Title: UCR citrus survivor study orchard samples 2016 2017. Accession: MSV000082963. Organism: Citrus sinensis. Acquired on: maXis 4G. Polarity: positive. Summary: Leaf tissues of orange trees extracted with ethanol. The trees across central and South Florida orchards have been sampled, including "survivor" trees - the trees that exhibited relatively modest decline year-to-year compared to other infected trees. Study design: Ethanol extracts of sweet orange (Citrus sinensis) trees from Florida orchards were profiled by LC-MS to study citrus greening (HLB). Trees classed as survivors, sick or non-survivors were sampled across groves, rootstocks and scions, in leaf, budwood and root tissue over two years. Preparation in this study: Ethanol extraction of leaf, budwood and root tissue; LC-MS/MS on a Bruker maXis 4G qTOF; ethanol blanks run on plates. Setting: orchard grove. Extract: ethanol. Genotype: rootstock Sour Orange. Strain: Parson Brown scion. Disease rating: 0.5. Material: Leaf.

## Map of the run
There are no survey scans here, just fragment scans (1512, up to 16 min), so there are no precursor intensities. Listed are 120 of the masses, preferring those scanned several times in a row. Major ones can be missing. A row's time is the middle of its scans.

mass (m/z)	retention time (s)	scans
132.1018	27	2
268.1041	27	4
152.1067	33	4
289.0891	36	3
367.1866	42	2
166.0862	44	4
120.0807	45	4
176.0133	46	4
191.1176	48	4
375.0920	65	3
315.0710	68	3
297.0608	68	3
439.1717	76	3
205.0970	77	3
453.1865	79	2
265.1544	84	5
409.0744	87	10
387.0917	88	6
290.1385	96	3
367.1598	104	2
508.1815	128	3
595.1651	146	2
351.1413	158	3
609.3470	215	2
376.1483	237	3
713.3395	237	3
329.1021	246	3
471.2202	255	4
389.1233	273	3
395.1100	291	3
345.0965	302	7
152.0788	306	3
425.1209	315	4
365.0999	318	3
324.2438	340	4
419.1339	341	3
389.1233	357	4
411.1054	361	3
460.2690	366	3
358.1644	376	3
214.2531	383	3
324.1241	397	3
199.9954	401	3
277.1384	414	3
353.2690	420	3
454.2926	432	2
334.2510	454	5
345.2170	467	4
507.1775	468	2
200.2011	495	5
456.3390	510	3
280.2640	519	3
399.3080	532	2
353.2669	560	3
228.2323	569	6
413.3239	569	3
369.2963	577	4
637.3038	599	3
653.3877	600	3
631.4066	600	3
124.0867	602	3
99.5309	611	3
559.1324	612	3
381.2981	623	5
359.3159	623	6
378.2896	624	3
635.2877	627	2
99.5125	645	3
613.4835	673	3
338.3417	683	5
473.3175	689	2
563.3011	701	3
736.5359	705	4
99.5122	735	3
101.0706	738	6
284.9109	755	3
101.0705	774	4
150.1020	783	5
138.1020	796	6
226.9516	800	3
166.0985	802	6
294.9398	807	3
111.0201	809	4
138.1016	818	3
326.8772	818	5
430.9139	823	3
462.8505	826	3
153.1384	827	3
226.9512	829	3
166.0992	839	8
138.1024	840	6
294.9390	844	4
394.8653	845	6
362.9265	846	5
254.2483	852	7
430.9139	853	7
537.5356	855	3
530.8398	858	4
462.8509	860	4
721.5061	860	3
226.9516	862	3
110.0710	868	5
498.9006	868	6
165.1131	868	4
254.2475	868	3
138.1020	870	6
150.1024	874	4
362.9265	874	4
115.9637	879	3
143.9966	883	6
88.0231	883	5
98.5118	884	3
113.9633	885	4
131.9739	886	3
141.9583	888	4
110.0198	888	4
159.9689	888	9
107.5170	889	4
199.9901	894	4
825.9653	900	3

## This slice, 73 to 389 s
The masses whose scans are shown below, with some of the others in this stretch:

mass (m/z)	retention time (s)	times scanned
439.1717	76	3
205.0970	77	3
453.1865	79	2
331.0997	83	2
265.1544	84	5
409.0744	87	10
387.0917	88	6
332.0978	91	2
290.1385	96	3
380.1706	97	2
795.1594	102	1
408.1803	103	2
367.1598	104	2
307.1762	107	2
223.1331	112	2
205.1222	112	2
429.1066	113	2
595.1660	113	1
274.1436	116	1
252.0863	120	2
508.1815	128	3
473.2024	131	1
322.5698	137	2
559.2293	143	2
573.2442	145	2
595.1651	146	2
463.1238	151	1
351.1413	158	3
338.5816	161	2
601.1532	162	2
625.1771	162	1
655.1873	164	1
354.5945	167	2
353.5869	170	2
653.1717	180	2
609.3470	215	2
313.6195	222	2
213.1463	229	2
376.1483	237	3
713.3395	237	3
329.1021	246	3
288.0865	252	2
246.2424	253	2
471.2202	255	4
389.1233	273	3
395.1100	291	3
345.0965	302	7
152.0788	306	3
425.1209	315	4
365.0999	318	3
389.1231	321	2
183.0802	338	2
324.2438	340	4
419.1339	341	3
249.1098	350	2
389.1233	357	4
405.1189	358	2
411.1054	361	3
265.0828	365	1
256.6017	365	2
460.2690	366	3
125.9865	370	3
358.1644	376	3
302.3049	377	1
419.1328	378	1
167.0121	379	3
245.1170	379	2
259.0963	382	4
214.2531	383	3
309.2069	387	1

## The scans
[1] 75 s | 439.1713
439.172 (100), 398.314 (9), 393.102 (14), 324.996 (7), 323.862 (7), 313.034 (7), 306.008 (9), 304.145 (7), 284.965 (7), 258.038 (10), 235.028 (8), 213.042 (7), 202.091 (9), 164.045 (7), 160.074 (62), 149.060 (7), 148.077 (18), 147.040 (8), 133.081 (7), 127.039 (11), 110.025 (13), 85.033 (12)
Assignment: Likely formula C20H26N2O9 ([M+H]+, ion C20H27N2O9+). A better scan would help confirm this.
Structure candidates for C20H26N2O9 [M+H]+, most likely first: CNCCc1c[nH]c2ccc(OC3OC(COC(=O)CC(=O)O)C(O)C(O)C3O)cc12 (in silico) 16%; not listed 84%

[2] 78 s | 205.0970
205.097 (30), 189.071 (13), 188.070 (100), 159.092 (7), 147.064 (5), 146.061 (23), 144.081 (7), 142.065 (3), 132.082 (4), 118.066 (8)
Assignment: Level 2: Tryptophan | C11H12N2O2 | [M+H]+ | NC(Cc1c[nH]c2ccccc12)C(=O)O Alternative with the same formula: O=C(O)CNCc1c[nH]c2ccccc12. (Organoheterocyclic compounds / Indoles and derivatives)

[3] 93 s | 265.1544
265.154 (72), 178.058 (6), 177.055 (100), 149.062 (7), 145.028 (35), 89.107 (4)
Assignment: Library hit: Feruloylputrescine; C14H20N2O3; [M+H]+; c1(OC)cc(C=CC(=O)NCCCCN)ccc1O. No standard was run, so an isomer is possible. Compound class: Phenylpropanoids and polyketides > Cinnamic acids and derivatives.

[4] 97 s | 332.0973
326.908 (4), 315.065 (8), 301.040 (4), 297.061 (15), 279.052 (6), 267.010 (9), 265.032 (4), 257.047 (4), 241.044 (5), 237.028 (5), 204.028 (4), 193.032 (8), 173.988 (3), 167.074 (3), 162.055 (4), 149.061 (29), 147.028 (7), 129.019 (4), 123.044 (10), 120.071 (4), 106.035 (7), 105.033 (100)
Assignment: Likely formula C13H14O9 ([M+NH4]+, ion C13H18NO9+).
Structure candidates for C13H14O9 [M+NH4]+, most likely first: 2-benzoyloxy-3,4,5-trihydroxyhexanedioic acid, O=C(OC(C(=O)O)C(O)C(O)C(O)C(=O)O)c1ccccc1 50%; O=C(OC(C(O)C(=O)O)C(O)C(O)C(=O)O)c1ccccc1 (in silico) 4%; not listed 46%

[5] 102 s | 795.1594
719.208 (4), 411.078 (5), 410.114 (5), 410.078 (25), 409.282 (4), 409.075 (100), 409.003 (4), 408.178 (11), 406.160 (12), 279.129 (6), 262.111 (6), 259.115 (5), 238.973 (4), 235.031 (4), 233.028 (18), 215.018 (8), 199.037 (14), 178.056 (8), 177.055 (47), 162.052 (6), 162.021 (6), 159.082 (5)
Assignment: Composition C32H36NaO22+; not identified further. Likely class: Organooxygen compounds.

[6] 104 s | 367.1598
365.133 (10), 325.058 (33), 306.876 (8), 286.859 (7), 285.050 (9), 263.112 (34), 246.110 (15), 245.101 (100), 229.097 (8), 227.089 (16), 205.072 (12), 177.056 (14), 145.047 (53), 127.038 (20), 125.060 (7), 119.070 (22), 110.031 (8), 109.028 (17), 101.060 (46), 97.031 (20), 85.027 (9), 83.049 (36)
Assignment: Likely formula C15H26O10 ([M+H]+, ion C15H27O10+). Likely class: Saccharolipids.

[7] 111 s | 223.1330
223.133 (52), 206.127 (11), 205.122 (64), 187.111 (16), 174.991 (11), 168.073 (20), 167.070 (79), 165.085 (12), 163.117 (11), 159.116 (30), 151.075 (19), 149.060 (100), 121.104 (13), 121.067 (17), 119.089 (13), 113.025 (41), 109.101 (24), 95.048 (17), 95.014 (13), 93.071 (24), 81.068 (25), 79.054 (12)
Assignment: Composition C13H19O3+; not identified further.

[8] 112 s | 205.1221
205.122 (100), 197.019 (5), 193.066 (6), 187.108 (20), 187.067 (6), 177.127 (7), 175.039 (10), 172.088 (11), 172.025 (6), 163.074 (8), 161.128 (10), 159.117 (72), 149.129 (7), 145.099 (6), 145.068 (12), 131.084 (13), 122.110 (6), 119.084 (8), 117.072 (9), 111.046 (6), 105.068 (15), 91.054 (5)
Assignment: Composition C13H17O2+; not identified further.
Structure candidates for C13H16O2 [M+H]+, most likely first: 4,5a,6,9,9a,9b-hexahydro-1H-dibenzofuran-4a-carbaldehyde, O=CC12CC=CCC1C1CC=CCC1O2 10%; CC1=CC2(O)C(C=C3C(C)CCC32)C1=O 3%; not listed 87%

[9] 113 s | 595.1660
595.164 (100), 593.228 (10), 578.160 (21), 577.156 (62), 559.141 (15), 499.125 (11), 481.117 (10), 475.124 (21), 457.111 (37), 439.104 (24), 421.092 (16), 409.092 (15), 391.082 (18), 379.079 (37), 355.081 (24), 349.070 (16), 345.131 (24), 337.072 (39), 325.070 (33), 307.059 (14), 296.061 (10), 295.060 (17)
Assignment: [M+H]+ of Vicenin 2 (C27H30O15); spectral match. O=c1cc(-c2ccc(O)cc2)oc2c(C3OC(CO)C(O)C(O)C3O)c(O)c(C3OC(CO)C(O)C(O)C3O)c(O)c12 Alternative with the same formula: 5,7-dihydroxy-3-(4-hydroxyphenyl)-6,8-bis[3,4,5-trihydroxy-6-(hydroxymethyl)oxan-2-yl]chromen-4-one (O=c1c(-c2ccc(O)cc2)coc2c(C3OC(CO)C(O)C(O)C3O)c(O)c(C3OC(CO)C(O)C(O)C3O)c(O)c12). Class: Flavonoids.

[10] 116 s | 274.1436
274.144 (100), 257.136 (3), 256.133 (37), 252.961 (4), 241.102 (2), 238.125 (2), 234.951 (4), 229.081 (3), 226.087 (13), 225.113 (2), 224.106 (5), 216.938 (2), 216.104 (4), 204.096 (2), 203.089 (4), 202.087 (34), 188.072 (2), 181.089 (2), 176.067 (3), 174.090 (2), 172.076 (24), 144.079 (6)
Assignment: Likely formula C16H19NO3 ([M+H]+, ion C16H20NO3+).
Structure candidates, most likely first: COc1c(CC2OC2(C)C)c(=O)n(C)c2ccccc12 as [M+H]+ 14%; Edulinine, COc1c(CC(O)C(C)(C)O)c(=O)n(C)c2ccccc12 as [M+H-H2O]+ 11%; Orijanone, COc1c(CC(=O)C(C)C)c(=O)n(C)c2ccccc12 as [M+H]+ 11%; COc1c2c(nc3c(C)cccc13)OC(C(C)(C)O)C2 as [M+H]+ (in silico) 6%; not listed 58%

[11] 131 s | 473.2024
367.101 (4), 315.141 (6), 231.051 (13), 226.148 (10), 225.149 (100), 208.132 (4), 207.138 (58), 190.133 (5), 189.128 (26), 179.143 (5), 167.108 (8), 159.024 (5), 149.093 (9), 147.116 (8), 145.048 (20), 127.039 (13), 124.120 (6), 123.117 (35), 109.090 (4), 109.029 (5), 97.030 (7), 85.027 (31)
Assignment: Likely formula C22H32O11 ([M+H]+, ion C22H33O11+).

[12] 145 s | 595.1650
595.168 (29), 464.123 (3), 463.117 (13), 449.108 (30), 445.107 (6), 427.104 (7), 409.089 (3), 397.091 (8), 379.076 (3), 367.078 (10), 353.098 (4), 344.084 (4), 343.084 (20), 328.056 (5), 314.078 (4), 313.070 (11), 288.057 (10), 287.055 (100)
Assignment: Composition C27H31O15+; not identified further. Likely class: Flavonoids.

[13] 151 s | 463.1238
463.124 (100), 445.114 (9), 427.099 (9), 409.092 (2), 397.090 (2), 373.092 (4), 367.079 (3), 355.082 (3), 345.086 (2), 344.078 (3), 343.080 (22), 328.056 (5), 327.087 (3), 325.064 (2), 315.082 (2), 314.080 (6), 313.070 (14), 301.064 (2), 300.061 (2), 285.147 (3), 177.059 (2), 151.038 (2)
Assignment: Composition C22H23O11+; not identified further. Likely class: Flavonoids.

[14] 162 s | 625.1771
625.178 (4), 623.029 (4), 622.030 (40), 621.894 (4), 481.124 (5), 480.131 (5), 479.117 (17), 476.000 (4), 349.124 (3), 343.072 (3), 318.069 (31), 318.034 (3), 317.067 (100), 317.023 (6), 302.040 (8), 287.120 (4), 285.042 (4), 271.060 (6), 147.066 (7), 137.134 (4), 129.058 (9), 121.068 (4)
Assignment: Composition C28H33O16+; not identified further. Likely class: Flavonoids.

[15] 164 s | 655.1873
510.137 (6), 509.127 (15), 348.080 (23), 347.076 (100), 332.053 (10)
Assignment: Composition C29H35O17+; not identified further. Likely class: Flavonoids.

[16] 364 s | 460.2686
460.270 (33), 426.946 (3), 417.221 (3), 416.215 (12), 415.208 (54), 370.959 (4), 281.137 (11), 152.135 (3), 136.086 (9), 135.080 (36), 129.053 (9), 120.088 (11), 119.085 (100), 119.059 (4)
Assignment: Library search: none. No confident formula. Losses from the precursor: C2H7N to 415.208. Low-mass fragments fit 119.085 C9H11+.

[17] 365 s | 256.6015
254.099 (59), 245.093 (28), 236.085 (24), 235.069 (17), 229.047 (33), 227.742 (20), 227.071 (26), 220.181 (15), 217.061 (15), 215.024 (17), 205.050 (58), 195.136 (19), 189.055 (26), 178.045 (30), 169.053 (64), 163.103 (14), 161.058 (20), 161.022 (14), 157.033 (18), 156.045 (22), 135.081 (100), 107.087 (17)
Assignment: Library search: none. No confident formula.

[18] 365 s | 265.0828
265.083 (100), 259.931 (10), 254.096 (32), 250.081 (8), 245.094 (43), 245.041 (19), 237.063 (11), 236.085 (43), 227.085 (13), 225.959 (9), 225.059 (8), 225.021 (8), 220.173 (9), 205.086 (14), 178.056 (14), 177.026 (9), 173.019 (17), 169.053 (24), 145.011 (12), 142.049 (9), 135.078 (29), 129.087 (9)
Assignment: Composition C15H14NaO3+; not identified further. This ion alone may not settle the call. Much of the strong signal is not assigned to this ion.

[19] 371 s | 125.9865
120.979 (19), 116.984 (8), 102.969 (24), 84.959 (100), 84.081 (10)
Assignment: Reads as inorganic or metal-containing ion.

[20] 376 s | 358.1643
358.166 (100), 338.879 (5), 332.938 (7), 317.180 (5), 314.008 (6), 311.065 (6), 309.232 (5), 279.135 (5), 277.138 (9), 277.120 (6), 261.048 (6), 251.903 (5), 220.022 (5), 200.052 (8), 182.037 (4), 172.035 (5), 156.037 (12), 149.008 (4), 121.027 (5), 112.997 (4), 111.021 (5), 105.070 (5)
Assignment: Ion formula probably C20H24NO5+. A better scan would help confirm this.

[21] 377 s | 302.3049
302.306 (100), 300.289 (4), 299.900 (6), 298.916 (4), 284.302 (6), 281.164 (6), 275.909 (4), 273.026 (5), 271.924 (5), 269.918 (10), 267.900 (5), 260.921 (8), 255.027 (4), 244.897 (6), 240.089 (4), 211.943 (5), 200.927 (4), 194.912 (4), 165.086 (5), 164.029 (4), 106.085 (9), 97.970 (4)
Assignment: Ion formula probably C18H40NO2+.

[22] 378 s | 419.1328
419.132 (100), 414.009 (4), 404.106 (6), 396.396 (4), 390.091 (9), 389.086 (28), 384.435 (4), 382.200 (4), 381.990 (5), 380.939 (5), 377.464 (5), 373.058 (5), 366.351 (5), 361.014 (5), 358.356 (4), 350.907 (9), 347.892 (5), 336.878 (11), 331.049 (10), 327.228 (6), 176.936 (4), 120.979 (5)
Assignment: Ion formula probably C21H23O9+.

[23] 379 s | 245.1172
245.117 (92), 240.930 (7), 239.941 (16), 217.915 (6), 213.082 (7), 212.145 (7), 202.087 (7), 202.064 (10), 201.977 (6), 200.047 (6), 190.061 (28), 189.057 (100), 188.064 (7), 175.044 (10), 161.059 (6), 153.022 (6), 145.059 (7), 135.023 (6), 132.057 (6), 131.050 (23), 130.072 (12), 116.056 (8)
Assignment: Composition C15H17O3+; not identified further.

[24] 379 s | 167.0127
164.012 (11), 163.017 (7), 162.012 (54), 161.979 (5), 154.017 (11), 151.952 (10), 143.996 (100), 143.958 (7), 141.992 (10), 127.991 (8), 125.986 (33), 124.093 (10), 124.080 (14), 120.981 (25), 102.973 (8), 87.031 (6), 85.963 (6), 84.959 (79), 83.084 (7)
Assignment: Reads as inorganic or metal-containing ion. A better scan would help confirm this.

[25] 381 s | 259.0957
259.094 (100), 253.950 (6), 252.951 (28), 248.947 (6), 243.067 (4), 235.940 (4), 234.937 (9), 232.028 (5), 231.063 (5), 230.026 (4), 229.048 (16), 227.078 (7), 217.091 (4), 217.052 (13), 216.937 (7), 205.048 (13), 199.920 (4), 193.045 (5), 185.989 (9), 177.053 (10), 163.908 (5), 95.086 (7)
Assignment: Ion formula probably C15H15O4+.

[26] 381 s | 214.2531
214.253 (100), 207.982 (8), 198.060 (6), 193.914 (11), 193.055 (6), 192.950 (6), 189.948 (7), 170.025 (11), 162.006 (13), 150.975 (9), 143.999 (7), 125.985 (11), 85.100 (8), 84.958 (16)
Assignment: Ion formula probably C14H32N+.

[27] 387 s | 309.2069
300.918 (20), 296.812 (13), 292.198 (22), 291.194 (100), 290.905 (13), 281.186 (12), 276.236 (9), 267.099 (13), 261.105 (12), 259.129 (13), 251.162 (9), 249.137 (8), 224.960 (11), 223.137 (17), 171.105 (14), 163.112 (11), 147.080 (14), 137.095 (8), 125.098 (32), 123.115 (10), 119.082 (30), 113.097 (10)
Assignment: Ion formula probably C18H29O4+. Much of the strong signal is not assigned to this ion.

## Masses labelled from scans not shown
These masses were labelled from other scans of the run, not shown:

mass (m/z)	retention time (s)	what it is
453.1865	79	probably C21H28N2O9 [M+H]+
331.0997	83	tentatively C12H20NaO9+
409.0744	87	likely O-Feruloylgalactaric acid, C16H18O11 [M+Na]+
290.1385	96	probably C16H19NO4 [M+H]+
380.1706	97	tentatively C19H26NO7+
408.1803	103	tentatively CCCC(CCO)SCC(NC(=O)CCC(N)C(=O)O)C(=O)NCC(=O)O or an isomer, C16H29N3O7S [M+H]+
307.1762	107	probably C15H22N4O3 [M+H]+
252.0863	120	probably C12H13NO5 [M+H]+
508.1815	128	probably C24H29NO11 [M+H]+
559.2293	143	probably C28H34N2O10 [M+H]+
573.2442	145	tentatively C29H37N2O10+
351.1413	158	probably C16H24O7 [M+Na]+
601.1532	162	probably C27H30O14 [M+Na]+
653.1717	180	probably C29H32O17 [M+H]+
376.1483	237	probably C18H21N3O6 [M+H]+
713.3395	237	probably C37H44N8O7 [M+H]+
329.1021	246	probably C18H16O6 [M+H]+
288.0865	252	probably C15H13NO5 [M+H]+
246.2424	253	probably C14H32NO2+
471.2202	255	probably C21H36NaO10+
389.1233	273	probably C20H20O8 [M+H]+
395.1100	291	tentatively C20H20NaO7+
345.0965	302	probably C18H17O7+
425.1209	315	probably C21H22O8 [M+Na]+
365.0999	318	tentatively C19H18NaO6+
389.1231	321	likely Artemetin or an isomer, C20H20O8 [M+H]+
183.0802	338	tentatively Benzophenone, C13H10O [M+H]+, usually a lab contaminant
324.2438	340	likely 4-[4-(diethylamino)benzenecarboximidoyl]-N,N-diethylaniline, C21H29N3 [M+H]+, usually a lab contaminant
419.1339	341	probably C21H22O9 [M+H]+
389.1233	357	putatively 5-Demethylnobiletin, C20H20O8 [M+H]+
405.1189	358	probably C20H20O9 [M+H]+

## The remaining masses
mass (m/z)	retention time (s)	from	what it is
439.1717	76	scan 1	probably C20H26N2O9 [M+H]+
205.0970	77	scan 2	putatively Tryptophan or an isomer, C11H12N2O2 [M+H]+
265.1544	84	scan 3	putatively Feruloylputrescine, C14H20N2O3 [M+H]+
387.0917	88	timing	probably [M+H]+ of the molecule that gives 409.0744 (likely O-Feruloylgalactaric acid)
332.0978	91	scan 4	probably C13H14O9 [M+NH4]+
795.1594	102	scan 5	C32H36NaO22+
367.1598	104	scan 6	probably C15H26O10 [M+H]+
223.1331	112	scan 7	C13H19O3+
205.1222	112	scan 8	C13H17O2+
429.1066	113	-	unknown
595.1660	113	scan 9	putatively Vicenin 2 or an isomer, C27H30O15 [M+H]+
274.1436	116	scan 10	probably C16H19NO3 [M+H]+
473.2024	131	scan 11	probably C22H32O11 [M+H]+
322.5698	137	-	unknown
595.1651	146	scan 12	C27H31O15+
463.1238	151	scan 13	C22H23O11+
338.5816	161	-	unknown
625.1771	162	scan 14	C28H33O16+
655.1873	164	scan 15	C29H35O17+
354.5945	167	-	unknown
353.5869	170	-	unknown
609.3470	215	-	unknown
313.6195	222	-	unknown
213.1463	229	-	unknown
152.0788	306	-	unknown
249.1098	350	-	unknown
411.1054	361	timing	probably [M+Na]+ of the molecule that gives 389.1233 (putatively 5-Demethylnobiletin)
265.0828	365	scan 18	probably C15H14NaO3+ (the spectrum may be mixed)
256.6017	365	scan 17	unknown
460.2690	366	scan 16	unknown
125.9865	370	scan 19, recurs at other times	probably an inorganic or metal-containing ion (perhaps background, or a peak's tail)
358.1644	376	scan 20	tentatively C20H24NO5+
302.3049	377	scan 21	tentatively C18H40NO2+
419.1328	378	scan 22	tentatively C21H23O9+
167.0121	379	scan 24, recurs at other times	probably an inorganic or metal-containing ion (perhaps background, or a peak's tail)
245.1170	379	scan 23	probably C15H17O3+
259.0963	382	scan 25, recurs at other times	tentatively C15H15O4+ (perhaps background, or a peak's tail)
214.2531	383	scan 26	tentatively C14H32N+
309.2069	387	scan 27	tentatively C18H29O4+ (the spectrum may be mixed)

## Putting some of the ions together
- At 87 s, 2 masses probably come from one molecule, likely O-Feruloylgalactaric acid (C16H18O11): 409.0744 [M+Na]+ and 387.0917 [M+H]+.
- At 357 s, 2 masses probably come from one molecule, putatively 5-Demethylnobiletin (C20H20O8): 389.1233 [M+H]+ and 411.1054 [M+Na]+.